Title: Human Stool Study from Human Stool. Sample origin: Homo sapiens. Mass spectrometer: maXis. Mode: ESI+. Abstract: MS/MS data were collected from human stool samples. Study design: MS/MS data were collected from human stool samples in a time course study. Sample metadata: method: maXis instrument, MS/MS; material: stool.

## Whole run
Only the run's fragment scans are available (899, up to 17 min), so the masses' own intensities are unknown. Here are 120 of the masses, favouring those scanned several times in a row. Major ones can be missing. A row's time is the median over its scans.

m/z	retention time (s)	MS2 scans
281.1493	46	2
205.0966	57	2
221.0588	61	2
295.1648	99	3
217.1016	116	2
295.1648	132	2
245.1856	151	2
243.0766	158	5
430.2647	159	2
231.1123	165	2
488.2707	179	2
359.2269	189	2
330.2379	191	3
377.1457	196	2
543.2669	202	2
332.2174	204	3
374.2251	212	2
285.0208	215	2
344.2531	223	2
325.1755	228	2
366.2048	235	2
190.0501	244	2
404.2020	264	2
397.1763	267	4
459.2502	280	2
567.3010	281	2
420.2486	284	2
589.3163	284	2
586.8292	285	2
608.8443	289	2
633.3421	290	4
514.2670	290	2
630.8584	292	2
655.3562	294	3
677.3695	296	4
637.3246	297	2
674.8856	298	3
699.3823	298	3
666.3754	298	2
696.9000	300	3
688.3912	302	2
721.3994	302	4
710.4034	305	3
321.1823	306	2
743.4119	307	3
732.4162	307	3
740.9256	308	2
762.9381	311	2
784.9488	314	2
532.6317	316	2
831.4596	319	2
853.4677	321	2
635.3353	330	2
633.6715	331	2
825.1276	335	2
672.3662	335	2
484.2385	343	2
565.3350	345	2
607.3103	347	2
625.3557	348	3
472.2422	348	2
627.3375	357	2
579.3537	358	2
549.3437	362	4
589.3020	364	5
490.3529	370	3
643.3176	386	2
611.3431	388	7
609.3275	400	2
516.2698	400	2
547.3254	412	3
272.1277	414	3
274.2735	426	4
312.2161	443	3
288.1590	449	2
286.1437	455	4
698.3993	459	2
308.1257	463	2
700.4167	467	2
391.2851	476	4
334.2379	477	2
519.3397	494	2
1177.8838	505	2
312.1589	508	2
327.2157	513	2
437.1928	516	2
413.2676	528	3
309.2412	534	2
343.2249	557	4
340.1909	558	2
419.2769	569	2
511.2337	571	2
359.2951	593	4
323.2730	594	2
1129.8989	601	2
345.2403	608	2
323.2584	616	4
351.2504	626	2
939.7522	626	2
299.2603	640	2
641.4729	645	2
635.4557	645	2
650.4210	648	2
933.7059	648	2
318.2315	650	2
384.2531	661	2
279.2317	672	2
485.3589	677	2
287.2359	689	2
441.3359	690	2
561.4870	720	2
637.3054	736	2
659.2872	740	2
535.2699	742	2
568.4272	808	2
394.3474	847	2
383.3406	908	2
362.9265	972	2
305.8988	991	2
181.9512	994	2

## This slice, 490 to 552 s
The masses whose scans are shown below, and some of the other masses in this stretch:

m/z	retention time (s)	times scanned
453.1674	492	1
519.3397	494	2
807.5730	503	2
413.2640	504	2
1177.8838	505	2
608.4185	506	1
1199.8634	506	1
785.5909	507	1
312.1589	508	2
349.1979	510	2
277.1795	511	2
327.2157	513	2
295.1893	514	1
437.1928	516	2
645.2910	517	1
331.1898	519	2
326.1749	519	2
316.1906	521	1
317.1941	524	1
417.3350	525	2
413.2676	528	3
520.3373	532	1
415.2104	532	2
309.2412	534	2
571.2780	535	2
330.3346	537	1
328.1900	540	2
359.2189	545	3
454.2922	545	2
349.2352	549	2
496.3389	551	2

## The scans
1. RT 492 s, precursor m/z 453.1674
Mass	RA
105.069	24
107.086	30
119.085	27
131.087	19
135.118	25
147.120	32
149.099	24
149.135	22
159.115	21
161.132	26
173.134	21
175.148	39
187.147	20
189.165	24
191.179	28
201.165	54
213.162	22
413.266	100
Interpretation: Small ions: 161.132 C12H17+, 135.118 C10H15+, 119.085 C9H11+, 107.086 C8H11+.

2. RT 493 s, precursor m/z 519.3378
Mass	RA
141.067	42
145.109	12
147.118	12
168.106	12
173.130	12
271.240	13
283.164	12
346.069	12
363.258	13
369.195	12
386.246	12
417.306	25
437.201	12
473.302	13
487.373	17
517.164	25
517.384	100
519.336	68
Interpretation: Small ions: 147.118 C11H15+.

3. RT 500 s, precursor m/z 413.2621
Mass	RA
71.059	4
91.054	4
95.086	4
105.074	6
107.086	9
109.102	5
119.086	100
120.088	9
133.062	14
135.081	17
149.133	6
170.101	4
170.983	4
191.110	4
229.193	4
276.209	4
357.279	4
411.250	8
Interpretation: Best ion formula, uncertain: C24H38NaO4+. A better scan would help confirm this. (p = 0.54).
Structure candidates for C24H38O4 [M+Na]+, most likely first: 12-Ketolithocholic acid, CC(CCC(=O)O)C1CCC2C3CCC4CC(O)CCC4(C)C3CC(=O)C12C: 0.14 | 3a,7k-chenodeoxy-cholic-acid, CC(CCC(=O)O)C1CCC2C3C(=O)CC4CC(O)CCC4(C)C3CCC12C: 0.14 | CC(CCC(=O)O)C1CCC2C3CC(=O)C4CC(O)CCC4(C)C3CCC12C: 0.04 | something else: 0.68
Fragment ions: 91.054: C7H7+ | 95.086: C7H11+ | 107.086: C8H11+ | 109.102: C8H13+ | 119.086: C9H11+ | 133.062: C7H10NaO+ | 135.081: C9H11O+ | 149.133: C11H17+

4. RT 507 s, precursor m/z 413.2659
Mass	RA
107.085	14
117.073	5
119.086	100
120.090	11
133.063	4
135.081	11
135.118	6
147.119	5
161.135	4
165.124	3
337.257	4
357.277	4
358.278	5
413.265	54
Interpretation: Likely formula C24H38O4 ([M+Na]+, ion C24H38NaO4+). (p = 0.74).
Structure candidates for C24H38O4 [M+Na]+, most likely first: CC(CCC(=O)O)C1CCC2C3CC(=O)C4CC(O)CCC4(C)C3CCC12C: 0.25 | 7alpha-hydroxy-3-oxo-5beta-cholan-24-oate, CC(CCC(=O)O)C1CCC2C3C(O)CC4CC(=O)CCC4(C)C3CCC12C: 0.14 | 12alpha-hydroxy-3-oxo-5beta-cholan-24-oate, CC(CCC(=O)O)C1CCC2C3CCC4CC(=O)CCC4(C)C3CC(O)C12C: 0.14 | something else: 0.47
Fragment ions: 107.085: C8H11+ | 119.086: C9H11+ | 133.063: C7H10NaO+ | 135.081: C9H11O+ | 135.118: C10H15+ | 413.265: C24H38NaO4+ (precursor)

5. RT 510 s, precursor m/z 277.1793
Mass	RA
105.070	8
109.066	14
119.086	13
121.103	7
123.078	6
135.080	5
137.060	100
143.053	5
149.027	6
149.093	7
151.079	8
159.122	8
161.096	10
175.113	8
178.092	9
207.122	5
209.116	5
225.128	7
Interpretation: Ion formula C17H25O3+; adduct and structure open. (p = 0.99).
Structure candidates for C17H24O3 [M+H]+, most likely first: shogaol, CCCCCC=CC(=O)CCc1ccc(O)c(OC)c1: 0.10 | something else: 0.90
Fragment ions: 105.070: C8H9+ | 109.066: C7H9O+ | 119.086: C9H11+ | 135.080: C9H11O+ | 137.060: C8H9O2+ | 161.096: C11H13O+ | 175.113: C12H15O+ | 225.128: C16H17O+

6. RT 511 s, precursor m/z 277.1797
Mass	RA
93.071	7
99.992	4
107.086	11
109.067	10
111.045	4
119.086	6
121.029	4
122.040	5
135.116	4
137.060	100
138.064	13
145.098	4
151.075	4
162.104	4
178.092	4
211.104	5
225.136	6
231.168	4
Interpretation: Likely formula C17H24O3 ([M+H]+, ion C17H25O3+). (p = 0.79).
Structure candidates for C17H24O3 [M+H]+, most likely first: 1-(4-hydroxy-3-methoxyphenyl)dec-3-en-5-one, CCCCCC(=O)C=CCCc1ccc(O)c(OC)c1: 0.07 | 10-(4-hydroxy-3-methoxyphenyl)dec-4-en-3-one, CCC(=O)C=CCCCCCc1ccc(O)c(OC)c1: 0.06 | 1-(3-hydroxy-4-methoxyphenyl)dec-3-en-5-one, CCCCCC(=O)C=CCCc1ccc(OC)c(O)c1: 0.03 | something else: 0.84
Fragment ions: 93.071: C7H9+ | 107.086: C8H11+ | 119.086: C9H11+ | 121.029: C7H5O2+ | 135.116: C10H15+ | 137.060: C8H9O2+ | 151.075: C9H11O2+

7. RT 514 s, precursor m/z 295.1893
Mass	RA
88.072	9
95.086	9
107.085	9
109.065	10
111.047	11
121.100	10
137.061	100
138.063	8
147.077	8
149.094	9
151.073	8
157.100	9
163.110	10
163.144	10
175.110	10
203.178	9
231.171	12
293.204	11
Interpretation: Best ion formula, uncertain: C17H27O4+. (p = 0.70).
Structure candidates for C17H26O4 [M+H]+, most likely first: 10-(4-hydroxy-3-methoxyphenyl)decanoic acid, COc1cc(CCCCCCCCCC(=O)O)ccc1O: 0.14 | something else: 0.86
Fragment ions: 95.086: C7H11+ | 107.085: C8H11+ | 109.065: C7H9O+ | 121.100: C9H13+ | 137.061: C8H9O2+ | 203.178: C15H23+ loss of C2H4O4

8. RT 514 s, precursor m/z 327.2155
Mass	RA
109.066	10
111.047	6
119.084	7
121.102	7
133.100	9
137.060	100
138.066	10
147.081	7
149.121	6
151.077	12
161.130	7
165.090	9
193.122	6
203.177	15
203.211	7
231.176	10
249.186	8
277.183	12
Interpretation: Best ion formula, uncertain: C18H31O5+. (p = 0.60).
Fragment ions: 109.066: C7H9O+ | 121.102: C9H13+ | 133.100: C10H13+ | 137.060: C8H9O2+ | 147.081: C10H11O+ | 165.090: C10H13O2+ | 193.122: C12H17O2+ | 249.186: C16H25O2+ loss of C2H6O3

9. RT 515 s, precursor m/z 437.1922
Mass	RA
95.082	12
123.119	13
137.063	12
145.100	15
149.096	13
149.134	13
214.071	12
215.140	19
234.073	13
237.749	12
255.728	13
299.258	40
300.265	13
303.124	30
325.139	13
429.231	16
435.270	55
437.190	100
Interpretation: Best ion formula, uncertain: C24H30NaO6+. Some main peaks are unassigned, so the spectrum may be mixed.

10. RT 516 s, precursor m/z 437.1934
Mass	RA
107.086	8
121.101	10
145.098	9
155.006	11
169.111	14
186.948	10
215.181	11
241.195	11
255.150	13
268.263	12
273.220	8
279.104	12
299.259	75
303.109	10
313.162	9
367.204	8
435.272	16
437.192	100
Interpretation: Best ion formula, uncertain: C24H30NaO6+. A better scan would help confirm this.

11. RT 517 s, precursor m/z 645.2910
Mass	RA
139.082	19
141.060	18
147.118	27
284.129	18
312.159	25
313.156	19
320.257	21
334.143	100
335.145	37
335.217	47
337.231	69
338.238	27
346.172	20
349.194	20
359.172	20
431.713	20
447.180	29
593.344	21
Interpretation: Best ion formula, uncertain: C38H42N2NaO6+. Another ion of the same compound would help confirm this. (p = 0.52).
Fragment ions: 284.129: C17H18NO3+ | 338.238: C22H30N2O+• | 359.172: C21H24N2NaO2+

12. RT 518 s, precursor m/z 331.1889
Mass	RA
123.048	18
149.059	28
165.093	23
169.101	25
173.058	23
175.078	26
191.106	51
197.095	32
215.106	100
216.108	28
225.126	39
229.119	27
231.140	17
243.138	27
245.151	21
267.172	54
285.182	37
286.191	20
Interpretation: Ion formula C20H27O4+; adduct and structure open. A better scan would help confirm this.

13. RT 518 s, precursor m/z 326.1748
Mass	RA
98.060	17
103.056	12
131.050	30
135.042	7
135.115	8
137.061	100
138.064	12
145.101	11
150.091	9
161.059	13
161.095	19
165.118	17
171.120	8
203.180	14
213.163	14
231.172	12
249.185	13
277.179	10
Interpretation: Likely formula C20H23NO3 ([M+H]+, ion C20H24NO3+). (p = 0.76).
Fragment ions: 98.060: C5H8NO+ | 137.061: C8H9O2+ | 145.101: C11H13+ | 150.091: C9H12NO+ | 161.059: C10H9O2+ | 213.163: C16H21+

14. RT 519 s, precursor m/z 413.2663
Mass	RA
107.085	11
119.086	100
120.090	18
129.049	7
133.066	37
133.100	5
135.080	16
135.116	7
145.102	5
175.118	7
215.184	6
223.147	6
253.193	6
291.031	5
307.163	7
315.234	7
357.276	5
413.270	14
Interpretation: Likely 12-Ketolithocholic acid, CC(CCC(=O)O)C1CCC2C3CCC4CC(O)CCC4(C)C3CC(=O)C12C or a close isomer (C24H38O4, [M+Na]+). (p = 0.70). Class: Steroids and steroid derivatives. A better scan would help confirm this.
Structure candidates for C24H38O4 [M+Na]+, most likely first: 12-Ketolithocholic acid, CC(CCC(=O)O)C1CCC2C3CCC4CC(O)CCC4(C)C3CC(=O)C12C: 0.26 | 3a,7k-chenodeoxy-cholic-acid, CC(CCC(=O)O)C1CCC2C3C(=O)CC4CC(O)CCC4(C)C3CCC12C: 0.24 | CC(CCC(=O)O)C1CCC2C3CC(=O)C4CC(O)CCC4(C)C3CCC12C: 0.08 | something else: 0.42
Fragment ions: 107.085: C8H11+ | 119.086: C9H11+ | 135.080: C9H11O+ | 135.116: C10H15+ | 145.102: C11H13+ | 315.234: C21H31O2+ loss of C3H7NaO2 | 413.270: C24H38NaO4+ (precursor)

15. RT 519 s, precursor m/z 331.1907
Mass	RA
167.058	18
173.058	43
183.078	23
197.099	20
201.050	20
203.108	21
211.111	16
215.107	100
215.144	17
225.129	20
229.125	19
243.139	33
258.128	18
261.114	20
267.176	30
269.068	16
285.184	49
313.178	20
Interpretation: Tentatively Carnosol, CC(C)c1cc2c(c(O)c1O)C13CCCC(C)(C)C1CC2OC3=O or a related isomer (C20H26O4, [M+H]+). (p = 0.56).
Structure candidates for C20H26O4 [M+H]+, most likely first: Carnosol, CC(C)c1cc2c(c(O)c1O)C13CCCC(C)(C)C1CC2OC3=O: 0.36 | CC(C)c1cc(O)c2c(c1O)C1CC3C(C)(C)CCCC23C(=O)O1: 0.08 | something else: 0.56
Fragment ions: 203.108: C13H15O2+ | 211.111: C15H15O+ | 215.107: C14H15O2+ | 215.144: C15H19O+ | 225.129: C16H17O+ | 243.139: C16H19O2+ loss of C4H8O2 | 261.114: C15H17O4+ loss of C5H10 | 267.176: C19H23O+ loss of CH2O2 + H2O | 285.184: C19H25O2+ loss of CH2O2 | 313.178: C20H25O3+ loss of H2O

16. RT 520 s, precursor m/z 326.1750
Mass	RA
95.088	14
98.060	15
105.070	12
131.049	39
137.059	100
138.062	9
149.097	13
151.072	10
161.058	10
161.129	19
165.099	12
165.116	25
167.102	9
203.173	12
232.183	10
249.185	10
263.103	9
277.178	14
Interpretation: Best ion formula, uncertain: C20H24NO3+. (p = 0.80).
Structure candidates for C20H23NO3 [M+H]+, most likely first: 2,6-bis(4-methoxyphenyl)-3-methylpiperidin-4-one, COc1ccc(C2CC(=O)C(C)C(c3ccc(OC)cc3)N2)cc1: 0.10 | CCOC(CNC(=O)C=Cc1ccccc1)c1ccc(OC)cc1: 0.04 | something else: 0.86
Fragment ions: 98.060: C5H8NO+ | 105.070: C8H9+ | 131.049: C9H7O+ | 137.059: C8H9O2+ | 149.097: C10H13O+ | 165.116: C10H15NO+•

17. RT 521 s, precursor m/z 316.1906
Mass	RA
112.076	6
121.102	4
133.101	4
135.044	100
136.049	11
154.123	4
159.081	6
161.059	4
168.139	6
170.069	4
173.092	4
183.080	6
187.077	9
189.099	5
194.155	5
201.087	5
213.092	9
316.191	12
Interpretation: Ion formula C19H26NO3+; adduct and structure open. (p = 0.99). Class: Benzodioxoles.
Fragment ions: 112.076: C6H10NO+ | 121.102: C9H13+ | 135.044: C8H7O2+ | 159.081: C11H11O+ | 161.059: C10H9O2+ | 168.139: C10H18NO+ | 183.080: C13H11O+ | 194.155: C12H20NO+ | 213.092: C14H13O2+ | 316.191: C19H26NO3+ (precursor)

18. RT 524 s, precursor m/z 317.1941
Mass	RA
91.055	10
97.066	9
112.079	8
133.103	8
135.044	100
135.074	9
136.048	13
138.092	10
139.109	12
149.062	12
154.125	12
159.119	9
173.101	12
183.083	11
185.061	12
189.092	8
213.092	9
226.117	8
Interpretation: Small ions: 138.092 C8H12NO+, 97.066 C6H9O+, 91.055 C7H7+.

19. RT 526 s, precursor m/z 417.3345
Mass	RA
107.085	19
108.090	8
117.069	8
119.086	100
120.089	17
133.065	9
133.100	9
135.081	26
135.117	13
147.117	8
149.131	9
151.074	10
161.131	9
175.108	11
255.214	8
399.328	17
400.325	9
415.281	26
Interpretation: Best ion formula, uncertain: C27H45O3+. (p = 0.88).
Structure candidates for C27H44O3 [M+H]+, most likely first: Calcitriol, C=C1C(=CC=C2CCCC3(C)C2CCC3C(C)CCCC(C)(C)O)CC(O)CC1O: 0.34 | Secalciferol, C=C1CCC(O)CC1=CC=C1CCCC2(C)C1CCC2C(C)CCC(O)C(C)(C)O: 0.27 | Tacalcitol, C=C1C(=CC=C2CCCC3(C)C2CCC3C(C)CCC(O)C(C)C)CC(O)CC1O: 0.10 | something else: 0.29
Fragment ions: 107.085: C8H11+ | 117.069: C9H9+ | 119.086: C9H11+ | 133.065: C9H9O+ | 135.081: C9H11O+ | 135.117: C10H15+ | 147.117: C11H15+ | 399.328: C27H43O2+ loss of H2O

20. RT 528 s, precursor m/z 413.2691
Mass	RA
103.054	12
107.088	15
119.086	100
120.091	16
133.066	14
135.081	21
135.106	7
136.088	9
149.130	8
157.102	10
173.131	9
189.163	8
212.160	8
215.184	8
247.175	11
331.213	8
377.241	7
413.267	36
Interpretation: Best ion formula, uncertain: C26H37O4+. (p = 0.53).
Fragment ions: 103.054: C8H7+ | 119.086: C9H11+ | 133.066: C9H9O+ | 135.081: C9H11O+ | 157.102: C12H13+ | 189.163: C14H21+ | 413.267: C26H37O4+ (precursor)

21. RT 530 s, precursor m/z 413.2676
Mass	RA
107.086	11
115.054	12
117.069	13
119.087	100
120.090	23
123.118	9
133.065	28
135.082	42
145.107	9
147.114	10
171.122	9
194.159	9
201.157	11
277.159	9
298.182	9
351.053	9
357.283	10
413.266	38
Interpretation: Best ion formula, uncertain: C26H37O4+. Some main peaks are unassigned, so the spectrum may be mixed.

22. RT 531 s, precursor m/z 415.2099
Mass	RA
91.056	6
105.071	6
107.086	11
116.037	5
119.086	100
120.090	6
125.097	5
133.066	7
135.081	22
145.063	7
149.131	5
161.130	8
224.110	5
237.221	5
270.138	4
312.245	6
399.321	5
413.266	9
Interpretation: Best ion formula, uncertain: C24H31O6+. (p = 0.65).
Structure candidates, most likely first: Dimethyldibenzylidene sorbitol, Cc1ccc(C2OC3COC(c4ccc(C)c(C)c4)OC3C(C(O)CO)O2)cc1C as [M+H]+: 0.15 | COCC(Cc1ccc(OC)c(OC)c1)C(COC)Cc1cc(OC)c2c(c1)OCO2 as [M+H-H2O]+: 0.14 | something else: 0.71
Fragment ions: 105.071: C8H9+ | 107.086: C8H11+ | 119.086: C9H11+ | 125.097: C8H13O+ | 133.066: C9H9O+ | 135.081: C9H11O+ | 149.131: C11H17+

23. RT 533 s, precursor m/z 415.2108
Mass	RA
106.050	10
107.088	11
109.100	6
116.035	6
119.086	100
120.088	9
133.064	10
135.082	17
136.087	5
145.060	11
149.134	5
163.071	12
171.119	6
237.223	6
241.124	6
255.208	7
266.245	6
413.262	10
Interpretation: Likely formula C24H30O6 ([M+H]+, ion C24H31O6+). (p = 0.80).
Structure candidates for C24H30O6 [M+H]+, most likely first: Austinoneol, C=C1C2(C)CC3=C(C)C4(C=CC(=O)OC4(C)C)CCC3(C)C1(C(=O)OC)C(=O)C2O: 0.14 | something else: 0.86
Fragment ions: 109.100: C8H13+ | 119.086: C9H11+ | 133.064: C9H9O+ | 149.134: C11H17+ | 241.124: C16H17O2+

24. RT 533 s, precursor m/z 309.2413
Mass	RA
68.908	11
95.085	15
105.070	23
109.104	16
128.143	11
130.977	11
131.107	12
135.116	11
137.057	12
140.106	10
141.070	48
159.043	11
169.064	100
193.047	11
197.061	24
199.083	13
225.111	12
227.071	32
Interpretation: Best ion formula, uncertain: C19H33O3+.

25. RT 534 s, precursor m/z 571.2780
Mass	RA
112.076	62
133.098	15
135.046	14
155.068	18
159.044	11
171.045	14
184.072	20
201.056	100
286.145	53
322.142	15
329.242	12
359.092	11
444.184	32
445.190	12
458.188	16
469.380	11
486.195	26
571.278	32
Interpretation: Best ion formula, uncertain: C34H39N2O6+. (p = 0.53). Class: Benzodioxoles.
Fragment ions: 112.076: C6H10NO+ | 133.098: C5H13N2O2+ | 159.044: C10H7O2+ | 171.045: C11H7O2+ | 201.056: C12H9O3+ | 286.145: C17H20NO3+ | 359.092: C22H15O5+ | 444.184: C27H26NO5+ | 458.188: C32H26O3+•

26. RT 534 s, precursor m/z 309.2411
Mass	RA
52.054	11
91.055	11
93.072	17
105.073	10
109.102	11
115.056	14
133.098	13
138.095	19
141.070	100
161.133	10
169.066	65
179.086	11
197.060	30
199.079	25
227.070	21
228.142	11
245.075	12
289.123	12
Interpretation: Ion formula C19H33O3+; adduct and structure open. A better scan would help confirm this. Some main peaks are unassigned, so the spectrum may be mixed.

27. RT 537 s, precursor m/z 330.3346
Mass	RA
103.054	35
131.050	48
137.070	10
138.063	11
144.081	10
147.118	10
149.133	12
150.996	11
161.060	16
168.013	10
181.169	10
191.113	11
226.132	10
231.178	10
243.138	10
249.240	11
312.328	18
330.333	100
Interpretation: Small ions: 103.054 C8H7+.

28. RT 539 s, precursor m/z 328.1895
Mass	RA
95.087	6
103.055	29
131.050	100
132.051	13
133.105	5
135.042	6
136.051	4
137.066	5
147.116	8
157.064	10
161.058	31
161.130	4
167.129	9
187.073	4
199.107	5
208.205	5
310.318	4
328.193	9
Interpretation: Ion formula C20H26NO3+; adduct and structure open. (p = 0.92).
Fragment ions: 95.087: C7H11+ | 103.055: C8H7+ | 131.050: C9H7O+ | 147.116: C11H15+ | 157.064: C11H9O+ | 328.193: C20H26NO3+ (precursor)

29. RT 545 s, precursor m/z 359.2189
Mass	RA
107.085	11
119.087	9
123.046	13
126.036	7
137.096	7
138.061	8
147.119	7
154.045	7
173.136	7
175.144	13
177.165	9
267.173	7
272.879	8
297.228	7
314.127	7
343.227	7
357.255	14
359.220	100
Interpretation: Best ion formula, uncertain: C20H32NaO4+.

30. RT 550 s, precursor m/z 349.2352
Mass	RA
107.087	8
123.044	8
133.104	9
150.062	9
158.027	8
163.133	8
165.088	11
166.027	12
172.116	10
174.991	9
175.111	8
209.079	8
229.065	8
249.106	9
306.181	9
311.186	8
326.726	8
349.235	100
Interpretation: Best ion formula, uncertain: C21H33O4+. A better scan would help confirm this.

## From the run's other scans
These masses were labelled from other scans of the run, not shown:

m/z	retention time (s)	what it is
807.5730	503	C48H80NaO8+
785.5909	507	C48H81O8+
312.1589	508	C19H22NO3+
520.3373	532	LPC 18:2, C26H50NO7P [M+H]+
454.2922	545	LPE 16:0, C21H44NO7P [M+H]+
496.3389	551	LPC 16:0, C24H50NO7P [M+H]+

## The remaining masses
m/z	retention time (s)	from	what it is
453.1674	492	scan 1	unassigned
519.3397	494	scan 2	unassigned
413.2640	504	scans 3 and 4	probably C24H38O4 [M+Na]+
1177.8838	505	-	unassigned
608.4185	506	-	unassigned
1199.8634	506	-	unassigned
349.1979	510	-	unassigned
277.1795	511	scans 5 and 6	probably C17H24O3 [M+H]+
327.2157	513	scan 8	tentatively C18H31O5+
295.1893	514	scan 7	tentatively C17H27O4+
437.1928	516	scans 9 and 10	tentatively C24H30NaO6+ (the spectrum may be mixed)
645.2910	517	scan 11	tentatively C38H42N2NaO6+
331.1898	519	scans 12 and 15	tentatively Carnosol or an isomer, C20H26O4 [M+H]+
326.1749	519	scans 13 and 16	probably C20H23NO3 [M+H]+
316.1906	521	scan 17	C19H26NO3+
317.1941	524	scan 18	unassigned
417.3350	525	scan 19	tentatively C27H45O3+
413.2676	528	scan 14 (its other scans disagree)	likely 12-Ketolithocholic acid or an isomer, C24H38O4 [M+Na]+
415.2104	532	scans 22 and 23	probably C24H30O6 [M+H]+
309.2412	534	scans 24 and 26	tentatively C19H33O3+
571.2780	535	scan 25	tentatively C34H39N2O6+
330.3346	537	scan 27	unassigned
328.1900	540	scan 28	C20H26NO3+
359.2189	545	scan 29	tentatively C20H32NaO4+
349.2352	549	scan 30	tentatively C21H33O4+